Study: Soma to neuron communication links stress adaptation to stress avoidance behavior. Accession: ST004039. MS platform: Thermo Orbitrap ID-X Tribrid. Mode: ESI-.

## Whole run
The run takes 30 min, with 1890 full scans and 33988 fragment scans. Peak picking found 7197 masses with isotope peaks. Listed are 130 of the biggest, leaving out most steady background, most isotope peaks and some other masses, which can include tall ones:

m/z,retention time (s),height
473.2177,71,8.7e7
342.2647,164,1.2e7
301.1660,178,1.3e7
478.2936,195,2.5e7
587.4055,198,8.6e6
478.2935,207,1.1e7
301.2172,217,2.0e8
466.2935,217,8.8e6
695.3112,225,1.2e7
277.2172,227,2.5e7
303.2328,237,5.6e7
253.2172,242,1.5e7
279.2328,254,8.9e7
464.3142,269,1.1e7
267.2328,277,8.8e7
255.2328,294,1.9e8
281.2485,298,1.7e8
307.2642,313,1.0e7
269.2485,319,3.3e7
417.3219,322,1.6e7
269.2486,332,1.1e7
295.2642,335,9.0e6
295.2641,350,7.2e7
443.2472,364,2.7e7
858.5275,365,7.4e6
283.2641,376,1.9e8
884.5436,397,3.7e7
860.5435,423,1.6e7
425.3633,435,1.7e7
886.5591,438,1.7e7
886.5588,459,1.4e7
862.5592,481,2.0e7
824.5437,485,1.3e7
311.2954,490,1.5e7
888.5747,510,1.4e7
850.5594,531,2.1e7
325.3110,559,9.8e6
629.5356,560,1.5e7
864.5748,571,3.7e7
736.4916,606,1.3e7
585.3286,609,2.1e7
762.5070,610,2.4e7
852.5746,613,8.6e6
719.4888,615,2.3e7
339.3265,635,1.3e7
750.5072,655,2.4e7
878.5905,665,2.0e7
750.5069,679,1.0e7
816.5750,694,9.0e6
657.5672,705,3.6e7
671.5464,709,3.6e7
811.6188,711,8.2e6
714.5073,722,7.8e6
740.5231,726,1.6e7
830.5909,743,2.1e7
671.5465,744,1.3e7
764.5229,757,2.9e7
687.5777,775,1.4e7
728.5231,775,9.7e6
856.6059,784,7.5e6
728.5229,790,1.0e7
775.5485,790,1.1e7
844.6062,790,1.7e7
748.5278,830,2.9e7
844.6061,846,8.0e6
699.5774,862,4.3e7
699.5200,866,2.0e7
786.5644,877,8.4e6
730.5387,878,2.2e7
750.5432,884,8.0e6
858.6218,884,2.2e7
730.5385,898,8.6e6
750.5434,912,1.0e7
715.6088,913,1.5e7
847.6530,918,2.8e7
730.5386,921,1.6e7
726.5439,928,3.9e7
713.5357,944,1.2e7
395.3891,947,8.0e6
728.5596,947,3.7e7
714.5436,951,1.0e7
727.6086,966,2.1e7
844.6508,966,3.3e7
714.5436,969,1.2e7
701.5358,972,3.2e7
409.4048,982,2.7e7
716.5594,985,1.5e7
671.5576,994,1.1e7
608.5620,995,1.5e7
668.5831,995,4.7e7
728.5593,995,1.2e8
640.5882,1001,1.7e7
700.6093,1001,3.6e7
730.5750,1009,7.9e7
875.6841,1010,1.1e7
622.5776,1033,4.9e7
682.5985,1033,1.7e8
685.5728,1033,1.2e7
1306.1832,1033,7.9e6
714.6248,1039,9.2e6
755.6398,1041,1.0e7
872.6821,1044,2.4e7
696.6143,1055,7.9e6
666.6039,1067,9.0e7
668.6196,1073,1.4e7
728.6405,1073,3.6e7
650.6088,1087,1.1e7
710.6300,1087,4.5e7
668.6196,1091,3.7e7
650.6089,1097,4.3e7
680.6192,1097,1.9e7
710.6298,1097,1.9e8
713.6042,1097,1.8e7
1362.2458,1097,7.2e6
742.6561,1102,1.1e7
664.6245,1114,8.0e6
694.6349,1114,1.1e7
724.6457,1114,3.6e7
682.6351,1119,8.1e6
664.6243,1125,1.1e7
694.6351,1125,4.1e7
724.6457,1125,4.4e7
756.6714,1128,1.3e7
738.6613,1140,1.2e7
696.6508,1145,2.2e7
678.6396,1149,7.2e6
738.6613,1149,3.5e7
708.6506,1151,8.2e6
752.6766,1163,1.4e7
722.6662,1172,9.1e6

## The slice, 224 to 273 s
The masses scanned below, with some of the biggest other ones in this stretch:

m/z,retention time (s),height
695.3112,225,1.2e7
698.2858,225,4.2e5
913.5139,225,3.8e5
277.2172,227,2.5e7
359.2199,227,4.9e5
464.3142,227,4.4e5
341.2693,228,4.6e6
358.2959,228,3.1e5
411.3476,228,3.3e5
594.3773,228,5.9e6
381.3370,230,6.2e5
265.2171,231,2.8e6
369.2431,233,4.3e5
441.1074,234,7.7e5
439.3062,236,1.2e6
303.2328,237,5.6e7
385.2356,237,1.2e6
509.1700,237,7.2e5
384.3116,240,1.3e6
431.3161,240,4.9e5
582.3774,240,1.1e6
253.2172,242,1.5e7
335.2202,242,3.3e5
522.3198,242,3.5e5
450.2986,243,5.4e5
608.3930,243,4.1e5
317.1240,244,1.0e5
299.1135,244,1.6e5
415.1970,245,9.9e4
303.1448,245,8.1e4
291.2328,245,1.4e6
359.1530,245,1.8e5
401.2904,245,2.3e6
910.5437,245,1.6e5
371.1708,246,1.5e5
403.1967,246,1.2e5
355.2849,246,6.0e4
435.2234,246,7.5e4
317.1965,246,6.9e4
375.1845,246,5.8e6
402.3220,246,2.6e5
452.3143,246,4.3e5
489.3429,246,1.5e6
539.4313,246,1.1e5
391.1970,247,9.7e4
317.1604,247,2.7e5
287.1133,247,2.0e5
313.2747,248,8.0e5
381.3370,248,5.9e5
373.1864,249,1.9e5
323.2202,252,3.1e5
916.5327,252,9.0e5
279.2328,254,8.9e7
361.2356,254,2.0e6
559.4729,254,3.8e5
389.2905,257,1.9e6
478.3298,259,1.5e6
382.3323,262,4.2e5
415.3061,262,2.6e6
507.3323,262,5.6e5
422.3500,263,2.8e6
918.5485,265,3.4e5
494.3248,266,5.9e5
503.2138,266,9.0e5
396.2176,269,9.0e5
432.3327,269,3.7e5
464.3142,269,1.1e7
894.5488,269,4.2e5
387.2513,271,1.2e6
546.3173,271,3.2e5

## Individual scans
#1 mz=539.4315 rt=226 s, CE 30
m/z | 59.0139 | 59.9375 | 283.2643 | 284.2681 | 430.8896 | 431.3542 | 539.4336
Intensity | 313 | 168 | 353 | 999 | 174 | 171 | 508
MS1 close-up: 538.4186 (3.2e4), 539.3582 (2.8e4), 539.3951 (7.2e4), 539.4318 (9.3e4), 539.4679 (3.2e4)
Tentative composition C32H59O6-. A better scan would help confirm this. Much of the strong signal is not assigned to this ion. The spectrum may be mixed.

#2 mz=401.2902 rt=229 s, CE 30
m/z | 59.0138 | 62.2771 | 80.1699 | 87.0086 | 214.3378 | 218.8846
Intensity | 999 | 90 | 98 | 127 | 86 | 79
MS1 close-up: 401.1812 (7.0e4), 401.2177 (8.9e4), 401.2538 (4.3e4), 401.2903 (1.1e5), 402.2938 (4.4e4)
The ion is C22H41O6-. The spectrum may be mixed.
Peaks:
59.0138 = C2H3O2-
87.0086 = C3H3O3-

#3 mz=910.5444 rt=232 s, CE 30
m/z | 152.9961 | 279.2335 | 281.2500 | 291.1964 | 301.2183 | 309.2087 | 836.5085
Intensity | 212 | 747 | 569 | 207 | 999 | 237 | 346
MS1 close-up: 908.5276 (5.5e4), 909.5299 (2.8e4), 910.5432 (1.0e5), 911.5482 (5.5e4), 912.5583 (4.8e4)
Tentative composition C48H81NO13P-. A better scan would help confirm this.
Peaks:
152.9961 = C3H6O5P-
279.2335 = C18H31O2-
291.1964 = C18H27O3-
836.5085 = C45H75NO11P- (C3H6O2 lost)

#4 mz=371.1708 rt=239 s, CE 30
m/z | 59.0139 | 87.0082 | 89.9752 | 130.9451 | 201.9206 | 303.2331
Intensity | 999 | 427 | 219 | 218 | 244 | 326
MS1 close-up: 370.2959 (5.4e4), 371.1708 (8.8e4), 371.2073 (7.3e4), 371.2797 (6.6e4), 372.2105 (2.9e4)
Tentative composition C18H27O8-. The spectrum may be mixed.
Peaks:
59.0139 = C2H3O2-
87.0082 = C3H3O3-

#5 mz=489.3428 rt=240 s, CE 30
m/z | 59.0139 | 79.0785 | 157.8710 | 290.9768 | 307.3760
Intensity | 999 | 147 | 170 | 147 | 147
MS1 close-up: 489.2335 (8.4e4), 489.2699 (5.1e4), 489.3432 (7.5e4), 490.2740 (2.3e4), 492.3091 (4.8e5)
Tentative composition C26H49O8-. A better scan would help confirm this. The spectrum may be mixed.
Peaks:
59.0139 = C2H3O2-

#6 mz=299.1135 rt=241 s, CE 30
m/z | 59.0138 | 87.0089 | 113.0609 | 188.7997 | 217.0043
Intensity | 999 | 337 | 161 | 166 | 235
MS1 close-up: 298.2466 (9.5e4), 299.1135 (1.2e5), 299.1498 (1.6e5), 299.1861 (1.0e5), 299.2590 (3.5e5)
Tentative composition C14H19O7-. The spectrum may be mixed.
Peaks:
59.0138 = C2H3O2-
87.0089 = C3H3O3-
113.0609 = C6H9O2-

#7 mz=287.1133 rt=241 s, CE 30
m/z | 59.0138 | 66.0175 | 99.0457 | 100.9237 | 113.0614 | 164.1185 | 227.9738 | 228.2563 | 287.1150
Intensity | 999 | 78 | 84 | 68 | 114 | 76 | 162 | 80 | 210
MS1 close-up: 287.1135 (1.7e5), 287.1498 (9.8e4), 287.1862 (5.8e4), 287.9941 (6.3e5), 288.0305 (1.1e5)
Tentative composition C13H19O7-. The spectrum may be mixed.
Peaks:
59.0138 = C2H3O2-
99.0457 = C5H7O2-
113.0614 = C6H9O2-
287.1150 = C13H19O7- precursor

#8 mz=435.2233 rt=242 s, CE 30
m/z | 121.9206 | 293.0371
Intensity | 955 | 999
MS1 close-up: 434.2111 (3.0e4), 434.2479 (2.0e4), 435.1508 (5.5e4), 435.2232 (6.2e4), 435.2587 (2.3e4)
The ion is C20H35O10-. A better scan would help confirm this. The spectrum may be mixed.

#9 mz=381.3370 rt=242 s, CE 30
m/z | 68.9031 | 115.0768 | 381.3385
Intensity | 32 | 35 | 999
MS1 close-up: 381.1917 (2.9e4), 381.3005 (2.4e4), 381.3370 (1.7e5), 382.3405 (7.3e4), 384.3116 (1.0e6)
Likely formula C24H46O3 ([M-H]-, ion C24H45O3-). A better scan would help confirm this.
Peaks:
115.0768 = C6H11O2-
381.3385 = C24H45O3- precursor

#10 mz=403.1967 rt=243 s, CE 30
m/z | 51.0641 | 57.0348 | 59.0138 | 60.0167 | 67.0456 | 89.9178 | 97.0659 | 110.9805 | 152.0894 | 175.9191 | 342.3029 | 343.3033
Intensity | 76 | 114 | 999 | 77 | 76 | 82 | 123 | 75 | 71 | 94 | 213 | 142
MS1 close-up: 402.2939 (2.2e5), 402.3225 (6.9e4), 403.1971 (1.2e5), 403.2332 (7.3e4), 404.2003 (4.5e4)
The ion is C19H31O9-. A better scan would help confirm this. The spectrum may be mixed.
Peaks:
57.0348 = C3H5O-
59.0138 = C2H3O2-
97.0659 = C6H9O-

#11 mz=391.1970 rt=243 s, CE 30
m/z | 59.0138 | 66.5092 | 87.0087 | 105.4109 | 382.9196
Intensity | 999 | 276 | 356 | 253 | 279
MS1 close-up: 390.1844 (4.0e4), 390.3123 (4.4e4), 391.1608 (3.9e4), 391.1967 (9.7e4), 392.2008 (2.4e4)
Tentative composition C18H31O9-.
Peaks:
59.0138 = C2H3O2-
87.0087 = C3H3O3-

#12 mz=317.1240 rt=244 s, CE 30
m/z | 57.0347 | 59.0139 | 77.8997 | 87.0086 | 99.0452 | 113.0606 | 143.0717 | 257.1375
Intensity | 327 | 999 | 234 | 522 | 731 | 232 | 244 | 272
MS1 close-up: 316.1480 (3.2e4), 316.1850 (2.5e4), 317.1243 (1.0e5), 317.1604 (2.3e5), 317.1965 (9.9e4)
Tentative composition C14H21O8-. The spectrum may be mixed.
Peaks:
57.0347 = C3H5O-
59.0139 = C2H3O2-
87.0086 = C3H3O3-
99.0452 = C5H7O2-
113.0606 = C6H9O2-
143.0717 = C7H11O3-

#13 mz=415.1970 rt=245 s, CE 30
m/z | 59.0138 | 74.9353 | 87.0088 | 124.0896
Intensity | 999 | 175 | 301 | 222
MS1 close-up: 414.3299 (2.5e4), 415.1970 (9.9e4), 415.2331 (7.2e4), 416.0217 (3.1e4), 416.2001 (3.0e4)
The ion is C20H31O9-. A better scan would help confirm this.
Peaks:
59.0138 = C2H3O2-
87.0088 = C3H3O3-

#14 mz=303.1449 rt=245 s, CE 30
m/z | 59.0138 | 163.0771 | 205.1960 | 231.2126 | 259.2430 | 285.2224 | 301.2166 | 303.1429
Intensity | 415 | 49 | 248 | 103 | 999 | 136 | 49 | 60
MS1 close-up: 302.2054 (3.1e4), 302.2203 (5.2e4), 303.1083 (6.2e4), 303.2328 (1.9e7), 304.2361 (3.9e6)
Tentative composition C14H23O7-. A better scan would help confirm this. The spectrum may be mixed.

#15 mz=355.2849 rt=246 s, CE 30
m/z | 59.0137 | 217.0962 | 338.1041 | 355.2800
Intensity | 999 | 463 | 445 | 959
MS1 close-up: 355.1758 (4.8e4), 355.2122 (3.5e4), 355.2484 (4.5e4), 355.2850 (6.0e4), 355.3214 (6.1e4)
The ion is C21H39O4-.
Peaks:
59.0137 = C2H3O2-

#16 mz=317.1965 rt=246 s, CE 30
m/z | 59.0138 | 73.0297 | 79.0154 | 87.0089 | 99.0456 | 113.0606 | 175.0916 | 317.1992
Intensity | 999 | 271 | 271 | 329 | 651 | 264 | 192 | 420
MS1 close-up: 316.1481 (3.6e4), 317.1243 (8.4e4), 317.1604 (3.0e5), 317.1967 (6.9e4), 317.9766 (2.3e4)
The ion is C16H29O6-.
Peaks:
59.0138 = C2H3O2-
73.0297 = C3H5O2-
87.0089 = C3H3O3-
99.0456 = C5H7O2-
113.0606 = C6H9O2-
317.1992 = C16H29O6- precursor

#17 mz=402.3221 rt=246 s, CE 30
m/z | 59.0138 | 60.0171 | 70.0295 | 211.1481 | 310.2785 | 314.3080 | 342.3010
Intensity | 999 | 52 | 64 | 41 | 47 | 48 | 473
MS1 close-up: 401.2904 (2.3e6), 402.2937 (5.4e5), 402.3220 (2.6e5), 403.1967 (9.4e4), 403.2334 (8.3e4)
The ion is C22H44NO5-.
Peaks:
59.0138 = C2H3O2-
70.0295 = C3H4NO-
342.3010 = C20H40NO3- (C2H4O2 lost)

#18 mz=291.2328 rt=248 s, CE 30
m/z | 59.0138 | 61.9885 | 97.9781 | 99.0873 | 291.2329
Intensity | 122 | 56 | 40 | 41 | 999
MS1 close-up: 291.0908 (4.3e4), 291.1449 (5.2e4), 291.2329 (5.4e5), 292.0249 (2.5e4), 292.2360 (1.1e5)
The ion is C19H31O2-. A better scan would help confirm this.

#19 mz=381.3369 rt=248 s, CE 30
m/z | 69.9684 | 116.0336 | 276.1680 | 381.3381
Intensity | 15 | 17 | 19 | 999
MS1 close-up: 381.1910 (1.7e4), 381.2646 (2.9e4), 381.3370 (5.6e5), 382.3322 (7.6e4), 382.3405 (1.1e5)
The ion is C24H45O3-. A better scan would help confirm this.

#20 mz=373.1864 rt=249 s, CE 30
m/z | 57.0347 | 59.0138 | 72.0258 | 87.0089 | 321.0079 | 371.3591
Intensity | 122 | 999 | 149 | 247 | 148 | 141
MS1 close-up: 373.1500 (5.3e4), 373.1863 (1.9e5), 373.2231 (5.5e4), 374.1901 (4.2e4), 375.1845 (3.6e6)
The ion is C18H29O8-.
Peaks:
57.0347 = C3H5O-
59.0138 = C2H3O2-
87.0089 = C3H3O3-

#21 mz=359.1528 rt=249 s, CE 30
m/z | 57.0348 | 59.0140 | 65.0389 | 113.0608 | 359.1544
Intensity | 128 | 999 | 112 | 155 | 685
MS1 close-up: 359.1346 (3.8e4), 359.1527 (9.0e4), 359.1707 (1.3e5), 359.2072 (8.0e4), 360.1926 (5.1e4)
Tentative composition C17H25O8-. The selected precursor is its M+2 isotope peak. The spectrum may be mixed.

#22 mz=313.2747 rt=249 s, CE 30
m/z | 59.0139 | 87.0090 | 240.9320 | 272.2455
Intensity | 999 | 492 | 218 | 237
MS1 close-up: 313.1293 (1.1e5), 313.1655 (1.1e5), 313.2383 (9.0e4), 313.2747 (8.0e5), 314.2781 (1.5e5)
Tentative composition C19H37O3-.
Peaks:
59.0139 = C2H3O2-
87.0090 = C3H3O3-

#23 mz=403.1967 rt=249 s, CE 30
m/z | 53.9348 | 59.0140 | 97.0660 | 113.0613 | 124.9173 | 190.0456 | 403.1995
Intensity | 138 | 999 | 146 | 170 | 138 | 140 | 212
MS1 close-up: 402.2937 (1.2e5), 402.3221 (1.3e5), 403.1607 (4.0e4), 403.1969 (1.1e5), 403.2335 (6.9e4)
The ion is C19H31O9-.
Peaks:
59.0140 = C2H3O2-
97.0660 = C6H9O-
113.0613 = C6H9O2-
403.1995 = C19H31O9- precursor

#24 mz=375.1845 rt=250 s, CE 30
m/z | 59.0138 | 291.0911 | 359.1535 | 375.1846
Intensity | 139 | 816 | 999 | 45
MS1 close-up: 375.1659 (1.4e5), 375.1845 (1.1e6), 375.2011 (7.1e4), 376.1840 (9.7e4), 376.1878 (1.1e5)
Candidate ion formulas, none certain: C18H31O6S-, score 0.44.

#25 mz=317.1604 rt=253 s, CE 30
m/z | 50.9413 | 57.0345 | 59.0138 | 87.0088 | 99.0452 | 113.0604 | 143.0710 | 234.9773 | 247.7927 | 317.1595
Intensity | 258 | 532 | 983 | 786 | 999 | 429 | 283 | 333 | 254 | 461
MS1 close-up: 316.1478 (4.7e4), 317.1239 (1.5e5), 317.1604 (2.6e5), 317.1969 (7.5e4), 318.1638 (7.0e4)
The ion is C15H25O7-.
Peaks:
57.0345 = C3H5O-
59.0138 = C2H3O2-
87.0088 = C3H3O3-
99.0452 = C5H7O2-
113.0604 = C6H9O2-
143.0710 = C7H11O3-
317.1595 = C15H25O7- precursor

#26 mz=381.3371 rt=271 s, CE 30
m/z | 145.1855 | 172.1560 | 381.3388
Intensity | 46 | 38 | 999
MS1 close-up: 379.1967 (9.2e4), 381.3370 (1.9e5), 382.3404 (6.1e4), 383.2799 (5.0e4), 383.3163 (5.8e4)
Tentative composition C24H45O3-. A better scan would help confirm this.

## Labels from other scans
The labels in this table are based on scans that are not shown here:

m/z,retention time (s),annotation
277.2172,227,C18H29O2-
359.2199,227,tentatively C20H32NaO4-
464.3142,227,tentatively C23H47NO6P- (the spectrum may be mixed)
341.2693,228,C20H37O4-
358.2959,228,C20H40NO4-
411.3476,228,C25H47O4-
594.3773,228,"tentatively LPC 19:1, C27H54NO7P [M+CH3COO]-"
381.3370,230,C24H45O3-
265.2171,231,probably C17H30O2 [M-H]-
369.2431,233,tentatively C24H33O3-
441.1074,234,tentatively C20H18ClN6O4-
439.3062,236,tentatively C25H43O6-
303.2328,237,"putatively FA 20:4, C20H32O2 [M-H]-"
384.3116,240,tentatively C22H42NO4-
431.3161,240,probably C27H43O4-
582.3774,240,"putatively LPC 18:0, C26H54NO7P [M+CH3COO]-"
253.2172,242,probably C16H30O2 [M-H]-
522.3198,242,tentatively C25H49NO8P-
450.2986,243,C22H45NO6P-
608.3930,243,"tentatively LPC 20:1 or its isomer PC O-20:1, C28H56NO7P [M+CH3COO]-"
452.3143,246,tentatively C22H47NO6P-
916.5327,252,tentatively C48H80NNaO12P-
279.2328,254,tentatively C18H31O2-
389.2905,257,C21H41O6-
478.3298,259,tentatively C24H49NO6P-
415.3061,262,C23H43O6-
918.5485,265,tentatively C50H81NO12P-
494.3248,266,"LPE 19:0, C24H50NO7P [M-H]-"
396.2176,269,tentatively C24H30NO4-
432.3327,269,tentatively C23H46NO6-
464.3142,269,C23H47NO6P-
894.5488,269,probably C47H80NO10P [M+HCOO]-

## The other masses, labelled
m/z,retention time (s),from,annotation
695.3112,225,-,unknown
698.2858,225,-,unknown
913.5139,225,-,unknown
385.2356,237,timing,probably [M-H+CH3COONa]- of the molecule that gives 303.2328 (putatively FA 20:4)
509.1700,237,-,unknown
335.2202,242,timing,probably [M-H+CH3COONa]- of the molecule that gives 253.2172 (C16H30O2)
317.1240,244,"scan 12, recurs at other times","tentatively C14H21O8- (the spectrum may be mixed) (perhaps background, or a peak's tail)"
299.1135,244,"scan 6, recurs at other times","tentatively C14H19O7- (the spectrum may be mixed) (perhaps background, or a peak's tail)"
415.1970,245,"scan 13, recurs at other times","probably C20H31O9- (perhaps background, or a peak's tail)"
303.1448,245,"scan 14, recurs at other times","tentatively C14H23O7- (the spectrum may be mixed) (perhaps background, or a peak's tail)"
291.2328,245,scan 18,probably C19H31O2-
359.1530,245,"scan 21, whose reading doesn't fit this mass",unknown
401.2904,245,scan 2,C22H41O6- (the spectrum may be mixed)
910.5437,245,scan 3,tentatively C48H81NO13P-
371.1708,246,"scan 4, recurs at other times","tentatively C18H27O8- (the spectrum may be mixed) (perhaps background, or a peak's tail)"
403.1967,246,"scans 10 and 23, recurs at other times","probably C19H31O9- (the spectrum may be mixed) (perhaps background, or a peak's tail)"
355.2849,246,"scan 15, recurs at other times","C21H39O4- (perhaps background, or a peak's tail)"
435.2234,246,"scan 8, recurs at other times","probably C20H35O10- (the spectrum may be mixed) (perhaps background, or a peak's tail)"
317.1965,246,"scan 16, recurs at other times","C16H29O6- (perhaps background, or a peak's tail)"
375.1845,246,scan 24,unknown
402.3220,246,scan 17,C22H44NO5-
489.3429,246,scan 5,tentatively C26H49O8- (the spectrum may be mixed)
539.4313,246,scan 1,tentatively C32H59O6- (the spectrum may be mixed)
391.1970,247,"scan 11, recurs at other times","tentatively C18H31O9- (perhaps background, or a peak's tail)"
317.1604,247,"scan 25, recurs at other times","C15H25O7- (perhaps background, or a peak's tail)"
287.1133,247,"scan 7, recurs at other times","tentatively C13H19O7- (the spectrum may be mixed) (perhaps background, or a peak's tail)"
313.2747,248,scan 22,tentatively C19H37O3-
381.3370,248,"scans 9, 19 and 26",probably C24H46O3 [M-H]-
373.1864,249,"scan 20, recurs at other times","C18H29O8- (perhaps background, or a peak's tail)"
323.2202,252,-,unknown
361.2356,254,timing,probably [M-H+CH3COONa]- of the molecule that gives 279.2328 (tentatively C18H32O2)
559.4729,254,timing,probably [2M-H]- of the molecule that gives 279.2328 (tentatively C18H32O2)
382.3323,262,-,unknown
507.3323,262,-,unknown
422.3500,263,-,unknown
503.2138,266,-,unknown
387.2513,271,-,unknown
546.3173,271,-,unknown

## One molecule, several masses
- At 237 s, 2 masses probably come from one molecule, putatively FA 20:4 (C20H32O2): 303.2328 [M-H]- and 385.2356 [M-H+CH3COONa]-.
- At 242 s, 2 masses probably come from one molecule, C16H30O2: 253.2172 [M-H]- and 335.2202 [M-H+CH3COONa]-.
- At 254 s, 3 masses probably come from one molecule, C18H32O2: 279.2328 [M-H]-, 361.2356 [M-H+CH3COONa]- and 559.4729 [2M-H]-.